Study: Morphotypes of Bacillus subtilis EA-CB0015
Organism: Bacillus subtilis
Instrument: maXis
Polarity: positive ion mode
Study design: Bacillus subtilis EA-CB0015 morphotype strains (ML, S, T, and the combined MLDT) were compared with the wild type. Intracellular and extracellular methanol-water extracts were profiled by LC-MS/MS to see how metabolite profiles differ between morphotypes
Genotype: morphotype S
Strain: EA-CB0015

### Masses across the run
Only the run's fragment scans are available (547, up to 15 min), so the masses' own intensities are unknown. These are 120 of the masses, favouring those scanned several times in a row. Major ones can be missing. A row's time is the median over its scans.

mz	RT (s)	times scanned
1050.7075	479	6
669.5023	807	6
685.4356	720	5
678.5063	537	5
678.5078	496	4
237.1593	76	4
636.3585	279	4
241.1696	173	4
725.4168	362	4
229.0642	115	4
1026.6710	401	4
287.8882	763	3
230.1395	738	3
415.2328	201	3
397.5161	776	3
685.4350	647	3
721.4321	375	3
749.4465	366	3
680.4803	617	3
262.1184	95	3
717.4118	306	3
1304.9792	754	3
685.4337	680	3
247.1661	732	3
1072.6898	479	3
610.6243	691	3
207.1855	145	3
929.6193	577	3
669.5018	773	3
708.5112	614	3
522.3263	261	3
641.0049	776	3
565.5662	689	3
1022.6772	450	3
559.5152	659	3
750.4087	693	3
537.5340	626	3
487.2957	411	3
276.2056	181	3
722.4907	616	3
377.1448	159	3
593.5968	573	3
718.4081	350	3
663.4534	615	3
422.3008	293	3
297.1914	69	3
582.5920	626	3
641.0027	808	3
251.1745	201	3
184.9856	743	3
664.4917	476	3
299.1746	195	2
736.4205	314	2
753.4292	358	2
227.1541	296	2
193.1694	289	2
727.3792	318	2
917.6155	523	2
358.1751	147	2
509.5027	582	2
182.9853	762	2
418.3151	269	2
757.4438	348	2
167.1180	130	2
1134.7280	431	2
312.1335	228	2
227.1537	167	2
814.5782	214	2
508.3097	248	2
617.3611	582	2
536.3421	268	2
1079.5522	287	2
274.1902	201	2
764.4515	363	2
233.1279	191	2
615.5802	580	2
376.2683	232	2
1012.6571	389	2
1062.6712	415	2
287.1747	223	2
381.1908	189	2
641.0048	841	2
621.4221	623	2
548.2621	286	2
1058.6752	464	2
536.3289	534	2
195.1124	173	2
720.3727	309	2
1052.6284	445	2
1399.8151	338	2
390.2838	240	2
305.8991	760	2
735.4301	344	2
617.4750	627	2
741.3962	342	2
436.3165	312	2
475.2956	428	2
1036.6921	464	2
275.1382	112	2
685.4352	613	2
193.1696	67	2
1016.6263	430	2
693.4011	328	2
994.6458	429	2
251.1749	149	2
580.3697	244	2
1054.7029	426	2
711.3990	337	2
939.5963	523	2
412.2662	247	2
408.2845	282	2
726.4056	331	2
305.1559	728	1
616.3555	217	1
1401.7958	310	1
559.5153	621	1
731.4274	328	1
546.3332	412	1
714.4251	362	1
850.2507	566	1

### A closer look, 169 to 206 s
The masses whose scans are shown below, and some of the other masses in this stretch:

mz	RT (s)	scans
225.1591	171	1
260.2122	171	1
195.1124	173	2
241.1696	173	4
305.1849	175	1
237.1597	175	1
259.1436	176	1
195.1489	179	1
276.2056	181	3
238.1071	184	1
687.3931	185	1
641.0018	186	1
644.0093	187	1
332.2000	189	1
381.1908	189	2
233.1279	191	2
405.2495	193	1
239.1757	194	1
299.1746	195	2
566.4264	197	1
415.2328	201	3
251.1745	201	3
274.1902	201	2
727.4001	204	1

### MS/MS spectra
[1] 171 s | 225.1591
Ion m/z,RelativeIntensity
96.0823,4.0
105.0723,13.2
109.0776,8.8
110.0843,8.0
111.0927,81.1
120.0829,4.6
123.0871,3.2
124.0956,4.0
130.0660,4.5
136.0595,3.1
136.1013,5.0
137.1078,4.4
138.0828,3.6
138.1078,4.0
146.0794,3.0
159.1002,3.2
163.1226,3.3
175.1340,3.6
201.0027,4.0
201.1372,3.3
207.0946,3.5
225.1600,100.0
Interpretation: C12H21N2O2+; most likely C12H20N2O2 as [M+H]+. No structure assigned. Estimated probability 0.81.
Assigned peaks:
  m/z 225.1600 C12H21N2O2+ precursor
  m/z 163.1226 C10H15N2+ loss of C2H6O2
  m/z 137.1078 C8H13N2+ loss of C4H8O2
  m/z 130.0660 C9H8N+
  m/z 111.0927 C6H11N2+
  m/z 109.0776 C6H9N2+
  m/z 96.0823 C6H10N+

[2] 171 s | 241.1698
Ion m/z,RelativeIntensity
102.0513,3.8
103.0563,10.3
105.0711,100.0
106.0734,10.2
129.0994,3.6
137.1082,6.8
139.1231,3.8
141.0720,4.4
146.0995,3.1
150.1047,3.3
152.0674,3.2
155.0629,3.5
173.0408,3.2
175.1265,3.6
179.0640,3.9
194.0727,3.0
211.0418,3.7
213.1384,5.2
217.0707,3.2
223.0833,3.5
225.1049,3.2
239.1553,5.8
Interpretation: C16H21N2+; most likely C16H20N2 as [M+H]+. No structure assigned. Estimated probability 0.84.
Assigned peaks:
  m/z 213.1384 C14H17N2+ loss of C2H4
  m/z 137.1082 C8H13N2+
  m/z 105.0711 C8H9+

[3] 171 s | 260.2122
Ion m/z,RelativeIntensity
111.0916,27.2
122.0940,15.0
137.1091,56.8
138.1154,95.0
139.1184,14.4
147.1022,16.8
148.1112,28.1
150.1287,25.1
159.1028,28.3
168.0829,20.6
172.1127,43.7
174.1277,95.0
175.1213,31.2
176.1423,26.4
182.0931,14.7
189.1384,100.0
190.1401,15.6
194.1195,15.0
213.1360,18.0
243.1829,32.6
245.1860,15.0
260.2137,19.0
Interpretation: C16H26N3+; most likely C16H25N3 as [M+H]+. No structure assigned. Estimated probability 0.76.
Assigned peaks:
  m/z 260.2137 C16H26N3+ precursor
  m/z 189.1384 C12H17N2+ loss of C4H9N
  m/z 176.1423 C12H18N+ loss of C4H8N2
  m/z 174.1277 C12H16N+ loss of C4H10N2
  m/z 172.1127 C12H14N+ loss of C4H12N2
  m/z 150.1287 C10H16N+
  m/z 148.1112 C10H14N+
  m/z 137.1091 C8H13N2+
  m/z 111.0916 C6H11N2+

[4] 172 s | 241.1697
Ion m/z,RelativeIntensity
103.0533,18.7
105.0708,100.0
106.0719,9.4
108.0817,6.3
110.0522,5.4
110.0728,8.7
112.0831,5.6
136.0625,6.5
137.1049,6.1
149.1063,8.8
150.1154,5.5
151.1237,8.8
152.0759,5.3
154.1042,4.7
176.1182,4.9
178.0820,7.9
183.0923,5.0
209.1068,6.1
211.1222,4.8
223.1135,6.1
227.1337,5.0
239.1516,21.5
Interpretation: C16H21N2+; most likely C16H20N2 as [M+H]+. No structure assigned. Estimated probability 0.83.
Assigned peaks:
  m/z 211.1222 C14H15N2+ loss of C2H6
  m/z 183.0923 C12H11N2+ loss of C4H10
  m/z 151.1237 C9H15N2+ loss of C7H6
  m/z 149.1063 C9H13N2+ loss of C7H8
  m/z 108.0817 C7H10N+
  m/z 105.0708 C8H9+
  m/z 103.0533 C8H7+

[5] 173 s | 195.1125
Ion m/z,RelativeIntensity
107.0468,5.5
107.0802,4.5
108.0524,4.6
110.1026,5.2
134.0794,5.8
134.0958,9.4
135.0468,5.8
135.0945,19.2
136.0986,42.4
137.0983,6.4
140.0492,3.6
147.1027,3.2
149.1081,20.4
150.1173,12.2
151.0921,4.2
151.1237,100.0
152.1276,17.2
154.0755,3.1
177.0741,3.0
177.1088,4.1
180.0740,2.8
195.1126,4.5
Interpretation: Best ion formula, uncertain: C10H15N2O2+. The call may need more than this one scan. Estimated probability 0.55.
Assigned peaks:
  m/z 195.1126 C10H15N2O2+ precursor
  m/z 151.1237 C9H15N2+ loss of CO2
  m/z 149.1081 C9H13N2+ loss of CH2O2
  m/z 134.0958 C9H12N+ loss of CH3NO2

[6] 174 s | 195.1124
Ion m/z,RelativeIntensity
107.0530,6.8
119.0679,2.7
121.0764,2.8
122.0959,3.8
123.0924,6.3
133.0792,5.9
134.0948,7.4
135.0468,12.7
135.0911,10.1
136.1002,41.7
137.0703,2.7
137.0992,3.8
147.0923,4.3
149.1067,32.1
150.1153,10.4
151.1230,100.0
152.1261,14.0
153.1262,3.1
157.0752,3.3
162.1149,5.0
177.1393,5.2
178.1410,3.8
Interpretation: C10H15N2O2+; most likely C10H14N2O2 as [M+H]+. No structure assigned. Estimated probability 0.85. Likely class: Diazines.
Assigned peaks:
  m/z 151.1230 C9H15N2+ loss of CO2
  m/z 149.1067 C9H13N2+ loss of CH2O2
  m/z 147.0923 C9H11N2+ loss of CH4O2
  m/z 135.0911 C8H11N2+ loss of C2H4O2
  m/z 123.0924 C7H11N2+ loss of C3H4O2

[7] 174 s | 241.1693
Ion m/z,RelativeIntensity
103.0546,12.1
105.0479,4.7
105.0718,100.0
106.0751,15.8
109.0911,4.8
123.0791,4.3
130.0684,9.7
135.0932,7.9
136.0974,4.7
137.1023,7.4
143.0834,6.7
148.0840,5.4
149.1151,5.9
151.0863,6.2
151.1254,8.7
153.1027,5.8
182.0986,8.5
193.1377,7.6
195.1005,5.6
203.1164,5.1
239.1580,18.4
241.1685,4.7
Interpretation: Composition C16H21N2+; not identified further. A better scan would help confirm this. Much of the strong signal is not assigned to this ion.

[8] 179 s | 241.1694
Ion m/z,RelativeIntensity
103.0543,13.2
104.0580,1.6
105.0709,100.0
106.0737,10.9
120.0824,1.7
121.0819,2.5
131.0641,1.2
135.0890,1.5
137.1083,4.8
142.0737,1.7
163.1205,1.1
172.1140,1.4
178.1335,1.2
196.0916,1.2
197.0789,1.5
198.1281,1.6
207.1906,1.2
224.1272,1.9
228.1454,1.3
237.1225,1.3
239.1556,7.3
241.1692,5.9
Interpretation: C16H21N2+; most likely C16H20N2 as [M+H]+. No structure assigned. Estimated probability 0.75.
Ranked candidates for C16H20N2 [M+H]+:
  1,2-bis(2-phenylethyl)hydrazine, c1ccc(CCNNCCc2ccccc2)cc1, p=0.10
  not listed, p=0.90
Assigned peaks:
  m/z 241.1692 C16H21N2+ precursor
  m/z 137.1083 C8H13N2+
  m/z 105.0709 C8H9+
  m/z 103.0543 C8H7+

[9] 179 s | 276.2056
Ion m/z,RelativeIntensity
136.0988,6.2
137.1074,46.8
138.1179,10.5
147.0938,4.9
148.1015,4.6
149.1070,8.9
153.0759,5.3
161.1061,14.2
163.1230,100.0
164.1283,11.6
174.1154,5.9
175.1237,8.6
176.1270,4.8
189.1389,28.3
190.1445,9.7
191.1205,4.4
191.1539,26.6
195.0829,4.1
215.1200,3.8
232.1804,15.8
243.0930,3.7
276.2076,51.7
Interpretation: Best ion formula, uncertain: C16H26N3O+. Estimated probability 0.75.
Assigned peaks:
  m/z 276.2076 C16H26N3O+ precursor
  m/z 232.1804 C14H22N3+ loss of C2H4O
  m/z 191.1539 C12H19N2+ loss of C4H7NO
  m/z 189.1389 C12H17N2+ loss of C4H9NO
  m/z 175.1237 C11H15N2+
  m/z 163.1230 C10H15N2+
  m/z 149.1070 C9H13N2+
  m/z 137.1074 C8H13N2+

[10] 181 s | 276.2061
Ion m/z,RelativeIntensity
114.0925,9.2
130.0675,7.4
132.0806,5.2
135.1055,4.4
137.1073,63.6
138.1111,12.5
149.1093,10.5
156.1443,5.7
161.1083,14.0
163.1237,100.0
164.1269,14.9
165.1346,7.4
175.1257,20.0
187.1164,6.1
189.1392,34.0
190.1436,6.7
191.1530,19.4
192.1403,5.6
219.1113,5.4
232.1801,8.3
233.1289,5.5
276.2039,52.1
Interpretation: Ranked ion formulas (unconfirmed): C16H26N3O+, score 0.40.

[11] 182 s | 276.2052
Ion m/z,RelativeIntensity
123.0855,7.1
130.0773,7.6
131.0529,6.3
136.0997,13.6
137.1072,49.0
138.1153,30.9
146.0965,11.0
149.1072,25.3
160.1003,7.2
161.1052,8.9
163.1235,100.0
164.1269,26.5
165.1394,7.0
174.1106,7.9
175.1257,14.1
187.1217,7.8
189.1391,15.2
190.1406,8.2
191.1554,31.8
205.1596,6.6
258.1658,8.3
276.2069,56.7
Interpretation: Best ion formula, uncertain: C16H26N3O+. Estimated probability 0.75.
Assigned peaks:
  m/z 276.2069 C16H26N3O+ precursor
  m/z 205.1596 C14H21O+ loss of C2H5N3
  m/z 191.1554 C12H19N2+ loss of C4H7NO
  m/z 189.1391 C12H17N2+ loss of C4H9NO
  m/z 165.1394 C10H17N2+
  m/z 163.1235 C10H15N2+
  m/z 149.1072 C9H13N2+
  m/z 146.0965 C10H12N+
  m/z 137.1072 C8H13N2+

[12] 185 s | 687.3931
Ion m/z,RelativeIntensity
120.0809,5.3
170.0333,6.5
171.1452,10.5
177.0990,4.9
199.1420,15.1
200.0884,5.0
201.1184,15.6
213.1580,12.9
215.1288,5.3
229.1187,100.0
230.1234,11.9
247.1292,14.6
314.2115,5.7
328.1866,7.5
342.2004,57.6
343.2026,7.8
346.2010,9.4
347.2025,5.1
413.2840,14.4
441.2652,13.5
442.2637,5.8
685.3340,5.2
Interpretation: C31H55N6O11+; most likely C31H54N6O11 as [M+H]+. No structure assigned. A better scan would help confirm this. Estimated probability 0.87.
Assigned peaks:
  m/z 441.2652 C16H37N6O8+
  m/z 314.2115 C20H28NO2+
  m/z 200.0884 C4H14N3O6+
  m/z 177.0990 C5H13N4O3+
  m/z 120.0809 C8H10N+

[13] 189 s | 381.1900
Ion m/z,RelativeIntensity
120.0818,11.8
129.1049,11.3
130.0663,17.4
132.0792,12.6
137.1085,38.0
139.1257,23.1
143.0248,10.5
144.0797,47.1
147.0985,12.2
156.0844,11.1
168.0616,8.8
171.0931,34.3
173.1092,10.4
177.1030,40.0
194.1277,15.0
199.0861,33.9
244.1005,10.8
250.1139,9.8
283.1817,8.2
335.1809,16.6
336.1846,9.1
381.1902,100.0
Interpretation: Low-mass fragments fit 137.1085 C8H13N2+, 130.0663 C9H8N+, 120.0818 C8H10N+.

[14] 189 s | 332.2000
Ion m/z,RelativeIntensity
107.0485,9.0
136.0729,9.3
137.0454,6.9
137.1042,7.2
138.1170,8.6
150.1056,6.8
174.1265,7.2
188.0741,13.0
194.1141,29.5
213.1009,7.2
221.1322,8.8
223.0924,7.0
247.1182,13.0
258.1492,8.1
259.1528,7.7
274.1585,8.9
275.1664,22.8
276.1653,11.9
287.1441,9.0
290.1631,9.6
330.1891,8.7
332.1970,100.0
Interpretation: Precursor loses C2H7N to 287.1441.

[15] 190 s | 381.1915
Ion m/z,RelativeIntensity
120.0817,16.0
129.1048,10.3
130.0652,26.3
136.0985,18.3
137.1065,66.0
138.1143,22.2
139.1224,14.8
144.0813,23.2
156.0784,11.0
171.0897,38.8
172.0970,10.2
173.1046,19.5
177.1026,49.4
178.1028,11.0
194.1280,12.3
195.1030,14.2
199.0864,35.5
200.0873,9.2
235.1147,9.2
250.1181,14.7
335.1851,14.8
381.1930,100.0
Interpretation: Precursor loses CH2O2 to 335.1851. Ranked ion formulas (unconfirmed): C21H25N4O3+, score 0.53. Top candidate: [M+H]+ of C21H24N4O3. If C21H25N4O3+: fragment formulas: 335.1851 C20H23N4O+, 250.1181 C12H16N3O3+, 199.0864 C12H11N2O+, 195.1030 C11H15O3+, 194.1280 C10H16N3O+, 177.1026 C10H13N2O+, 173.1046 C6H13N4O2+, 172.0970 C8H14NO3+, 144.0813 C10H10N+, 139.1224 C8H15N2+, 137.1065 C8H13N2+, 136.0985 C5H14NO3+, 130.0652 C9H8N+, 120.0817 C8H10N+.

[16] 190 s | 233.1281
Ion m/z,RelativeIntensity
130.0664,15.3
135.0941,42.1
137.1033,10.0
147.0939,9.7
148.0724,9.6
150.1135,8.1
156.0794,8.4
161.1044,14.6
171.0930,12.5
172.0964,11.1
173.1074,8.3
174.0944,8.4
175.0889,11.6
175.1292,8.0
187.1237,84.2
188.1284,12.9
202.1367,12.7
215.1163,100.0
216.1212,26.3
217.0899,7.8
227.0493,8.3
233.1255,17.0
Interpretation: Composition C13H17N2O2+; not identified further.

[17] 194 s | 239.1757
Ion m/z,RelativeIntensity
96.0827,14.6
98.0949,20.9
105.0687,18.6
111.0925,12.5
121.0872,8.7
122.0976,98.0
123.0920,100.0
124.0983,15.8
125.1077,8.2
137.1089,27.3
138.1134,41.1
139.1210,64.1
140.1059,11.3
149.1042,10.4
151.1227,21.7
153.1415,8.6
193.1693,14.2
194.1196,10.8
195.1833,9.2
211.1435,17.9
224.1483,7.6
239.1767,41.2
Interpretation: C13H23N2O2+; most likely C13H22N2O2 as [M+H]+. No structure assigned. Estimated probability 0.87. Likely class: Carboxylic acids and derivatives.
Assigned peaks:
  m/z 239.1767 C13H23N2O2+ precursor
  m/z 211.1435 C11H19N2O2+ loss of C2H4
  m/z 194.1196 C11H16NO2+ loss of C2H7N
  m/z 193.1693 C12H21N2+ loss of CH2O2
  m/z 151.1227 C9H15N2+ loss of C4H8O2
  m/z 137.1089 C8H13N2+
  m/z 125.1077 C7H13N2+
  m/z 123.0920 C7H11N2+
  m/z 122.0976 C8H12N+
  m/z 111.0925 C6H11N2+
  m/z 105.0687 C8H9+

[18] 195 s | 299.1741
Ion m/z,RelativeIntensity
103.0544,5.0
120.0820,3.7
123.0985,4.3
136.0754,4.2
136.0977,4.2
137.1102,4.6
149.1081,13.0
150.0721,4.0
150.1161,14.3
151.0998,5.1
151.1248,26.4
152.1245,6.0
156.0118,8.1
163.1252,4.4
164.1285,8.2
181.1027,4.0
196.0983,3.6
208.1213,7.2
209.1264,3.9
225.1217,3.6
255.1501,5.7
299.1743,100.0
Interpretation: Low-mass fragments fit 164.1285 C7H18NO3+, 151.1248 C9H15N2+, 120.0820 C8H10N+, 103.0544 C8H7+.

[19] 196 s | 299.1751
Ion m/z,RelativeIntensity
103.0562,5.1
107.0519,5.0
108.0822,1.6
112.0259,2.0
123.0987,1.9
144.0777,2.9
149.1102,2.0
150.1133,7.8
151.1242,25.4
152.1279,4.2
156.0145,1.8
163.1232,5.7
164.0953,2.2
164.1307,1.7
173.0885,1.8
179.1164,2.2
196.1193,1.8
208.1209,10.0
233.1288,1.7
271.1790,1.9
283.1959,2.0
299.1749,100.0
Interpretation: Low-mass fragments fit 151.1242 C9H15N2+, 150.1133 C6H16NO3+, 108.0822 C7H10N+.

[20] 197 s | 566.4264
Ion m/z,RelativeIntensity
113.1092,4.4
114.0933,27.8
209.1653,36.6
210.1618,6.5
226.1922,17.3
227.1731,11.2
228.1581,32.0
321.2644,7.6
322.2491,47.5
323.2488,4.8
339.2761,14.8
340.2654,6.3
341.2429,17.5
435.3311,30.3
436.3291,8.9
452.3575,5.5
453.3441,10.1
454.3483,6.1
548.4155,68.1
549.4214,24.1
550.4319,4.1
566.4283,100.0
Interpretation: Tentatively O=C1CCCCCNC(=O)CCCCCNC(=O)CCCCCNC(=O)CCCCCNC(=O)CCCCCN1 (C30H55N5O5, [M+H]+). A better scan would help confirm this. Estimated probability 0.53.
Ranked candidates for C30H55N5O5 [M+H]+:
  O=C1CCCCCNC(=O)CCCCCNC(=O)CCCCCNC(=O)CCCCCNC(=O)CCCCCN1, p=0.53
  not listed, p=0.47
Assigned peaks:
  m/z 566.4283 C30H56N5O5+ precursor
  m/z 548.4155 C30H54N5O4+ loss of H2O
  m/z 454.3483 C28H44N3O2+
  m/z 453.3441 C24H45N4O4+
  m/z 452.3575 C24H46N5O3+
  m/z 436.3291 C23H42N5O3+
  m/z 435.3311 C24H43N4O3+
  m/z 341.2429 C18H33N2O4+
  m/z 339.2761 C18H35N4O2+
  m/z 322.2491 C18H32N3O2+
  m/z 226.1922 C12H24N3O+
  m/z 210.1618 C11H20N3O+
  m/z 209.1653 C12H21N2O+

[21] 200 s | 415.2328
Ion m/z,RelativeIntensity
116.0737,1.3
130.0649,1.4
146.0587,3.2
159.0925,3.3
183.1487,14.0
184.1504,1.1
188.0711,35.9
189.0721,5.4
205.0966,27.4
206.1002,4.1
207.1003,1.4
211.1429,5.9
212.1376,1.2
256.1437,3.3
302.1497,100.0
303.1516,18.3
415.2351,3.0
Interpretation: Tentatively CCC(C)C(N)C(=O)N1CCCC1C(=O)NC(Cc1c[nH]c2ccccc12)C(=O)O or a related isomer (C22H30N4O4, [M+H]+). Estimated probability 0.52. Likely class: Carboxylic acids and derivatives.
Ranked candidates for C22H30N4O4 [M+H]+:
  CCC(C)C(N)C(=O)N1CCCC1C(=O)NC(Cc1c[nH]c2ccccc12)C(=O)O, p=0.24
  CC(C)CC(N)C(=O)N1CCCC1C(=O)NC(Cc1c[nH]c2ccccc12)C(=O)O, p=0.16
  not listed, p=0.60
Assigned peaks:
  m/z 415.2351 C22H31N4O4+ precursor
  m/z 302.1497 C16H20N3O3+
  m/z 211.1429 C11H19N2O2+
  m/z 205.0966 C11H13N2O2+
  m/z 188.0711 C11H10NO2+
  m/z 183.1487 C10H19N2O+

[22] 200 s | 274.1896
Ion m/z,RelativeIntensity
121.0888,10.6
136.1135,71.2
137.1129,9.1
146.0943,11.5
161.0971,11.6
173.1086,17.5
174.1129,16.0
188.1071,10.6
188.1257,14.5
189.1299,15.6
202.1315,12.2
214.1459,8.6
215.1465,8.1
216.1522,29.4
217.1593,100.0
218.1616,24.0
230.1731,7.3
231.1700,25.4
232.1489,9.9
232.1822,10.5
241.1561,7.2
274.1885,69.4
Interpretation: Low-mass fragments fit 136.1135 C9H14N+. Ranked ion formulas (unconfirmed): C16H24N3O+, score 0.36.

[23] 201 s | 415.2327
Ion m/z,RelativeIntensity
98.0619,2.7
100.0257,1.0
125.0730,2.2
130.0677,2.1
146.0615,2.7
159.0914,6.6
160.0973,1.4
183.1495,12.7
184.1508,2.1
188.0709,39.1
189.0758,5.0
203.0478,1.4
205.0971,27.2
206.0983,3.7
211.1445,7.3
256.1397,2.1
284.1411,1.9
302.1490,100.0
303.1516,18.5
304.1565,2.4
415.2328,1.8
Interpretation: Tentatively CCC(C)C(N)C(=O)N1CCCC1C(=O)NC(Cc1c[nH]c2ccccc12)C(=O)O or a related isomer (C22H30N4O4, [M+H]+). Estimated probability 0.52. Likely class: Carboxylic acids and derivatives.
Ranked candidates for C22H30N4O4 [M+H]+:
  CCC(C)C(N)C(=O)N1CCCC1C(=O)NC(Cc1c[nH]c2ccccc12)C(=O)O, p=0.24
  CC(C)CC(N)C(=O)N1CCCC1C(=O)NC(Cc1c[nH]c2ccccc12)C(=O)O, p=0.16
  not listed, p=0.60
Assigned peaks:
  m/z 415.2328 C22H31N4O4+ precursor
  m/z 302.1490 C16H20N3O3+
  m/z 211.1445 C11H19N2O2+
  m/z 205.0971 C11H13N2O2+
  m/z 188.0709 C11H10NO2+
  m/z 183.1495 C10H19N2O+
  m/z 159.0914 C10H11N2+

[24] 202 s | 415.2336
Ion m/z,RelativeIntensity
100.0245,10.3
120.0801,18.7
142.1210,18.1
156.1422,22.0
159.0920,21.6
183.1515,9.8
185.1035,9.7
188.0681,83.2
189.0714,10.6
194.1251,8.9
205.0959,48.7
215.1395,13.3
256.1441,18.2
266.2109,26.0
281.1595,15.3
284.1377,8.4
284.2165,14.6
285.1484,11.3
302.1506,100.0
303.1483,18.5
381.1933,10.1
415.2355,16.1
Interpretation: Tentatively CCC(C)C(N)C(=O)N1CCCC1C(=O)NC(Cc1c[nH]c2ccccc12)C(=O)O or a related isomer (C22H30N4O4, [M+H]+). Estimated probability 0.52. Likely class: Carboxylic acids and derivatives. A better scan would help confirm this.
Ranked candidates for C22H30N4O4 [M+H]+:
  CCC(C)C(N)C(=O)N1CCCC1C(=O)NC(Cc1c[nH]c2ccccc12)C(=O)O, p=0.22
  CC(C)CC(N)C(=O)N1CCCC1C(=O)NC(Cc1c[nH]c2ccccc12)C(=O)O, p=0.15
  not listed, p=0.63
Assigned peaks:
  m/z 415.2355 C22H31N4O4+ precursor
  m/z 381.1933 C21H25N4O3+
  m/z 302.1506 C16H20N3O3+
  m/z 285.1484 C18H21O3+
  m/z 284.1377 C16H18N3O2+
  m/z 281.1595 C13H21N4O3+
  m/z 256.1441 C15H18N3O+
  m/z 215.1395 C10H19N2O3+
  m/z 205.0959 C11H13N2O2+
  m/z 188.0681 C6H10N3O4+
  m/z 185.1035 C7H13N4O2+
  m/z 159.0920 C10H11N2+
  m/z 120.0801 C8H10N+

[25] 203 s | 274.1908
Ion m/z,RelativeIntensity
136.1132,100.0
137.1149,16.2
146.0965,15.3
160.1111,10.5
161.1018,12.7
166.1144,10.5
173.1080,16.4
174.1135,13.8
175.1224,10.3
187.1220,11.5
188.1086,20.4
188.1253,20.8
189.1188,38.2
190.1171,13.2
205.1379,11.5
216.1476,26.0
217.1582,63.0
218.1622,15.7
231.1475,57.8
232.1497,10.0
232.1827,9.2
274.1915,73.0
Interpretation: Low-mass fragments fit 136.1132 C9H14N+.

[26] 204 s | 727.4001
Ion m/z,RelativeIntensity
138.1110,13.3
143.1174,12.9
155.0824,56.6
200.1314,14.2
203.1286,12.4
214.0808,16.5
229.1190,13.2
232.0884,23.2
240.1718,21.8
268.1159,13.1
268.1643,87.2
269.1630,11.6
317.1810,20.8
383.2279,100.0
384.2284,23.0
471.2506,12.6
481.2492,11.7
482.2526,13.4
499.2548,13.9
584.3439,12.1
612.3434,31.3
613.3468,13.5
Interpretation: No confident match or formula.

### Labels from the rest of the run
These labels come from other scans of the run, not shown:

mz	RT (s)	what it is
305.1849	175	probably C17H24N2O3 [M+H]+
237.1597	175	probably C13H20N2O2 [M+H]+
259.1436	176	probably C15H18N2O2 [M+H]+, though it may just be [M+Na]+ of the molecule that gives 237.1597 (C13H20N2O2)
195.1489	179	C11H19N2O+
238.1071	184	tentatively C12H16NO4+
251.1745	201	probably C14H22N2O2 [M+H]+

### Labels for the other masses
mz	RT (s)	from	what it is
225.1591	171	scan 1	probably C12H20N2O2 [M+H]+
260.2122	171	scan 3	probably C16H25N3 [M+H]+
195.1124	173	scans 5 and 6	probably C10H14N2O2 [M+H]+
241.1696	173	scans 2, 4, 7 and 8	probably C16H20N2 [M+H]+
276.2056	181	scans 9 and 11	tentatively C16H26N3O+
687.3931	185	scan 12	probably C31H54N6O11 [M+H]+
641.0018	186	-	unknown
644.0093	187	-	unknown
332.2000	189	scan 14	unknown
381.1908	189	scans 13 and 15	unknown
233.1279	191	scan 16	probably C13H17N2O2+
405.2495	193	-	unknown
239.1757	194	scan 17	probably C13H22N2O2 [M+H]+
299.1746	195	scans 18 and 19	unknown
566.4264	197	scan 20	tentatively O=C1CCCCCNC(=O)CCCCCNC(=O)CCCCCNC(=O)CCCCCNC(=O)CCCCCN1, C30H55N5O5 [M+H]+, usually a lab contaminant
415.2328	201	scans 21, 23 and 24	tentatively CCC(C)C(N)C(=O)N1CCCC1C(=O)NC(Cc1c[nH]c2ccccc12)C(=O)O or an isomer, C22H30N4O4 [M+H]+
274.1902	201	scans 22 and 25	unknown
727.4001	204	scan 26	unknown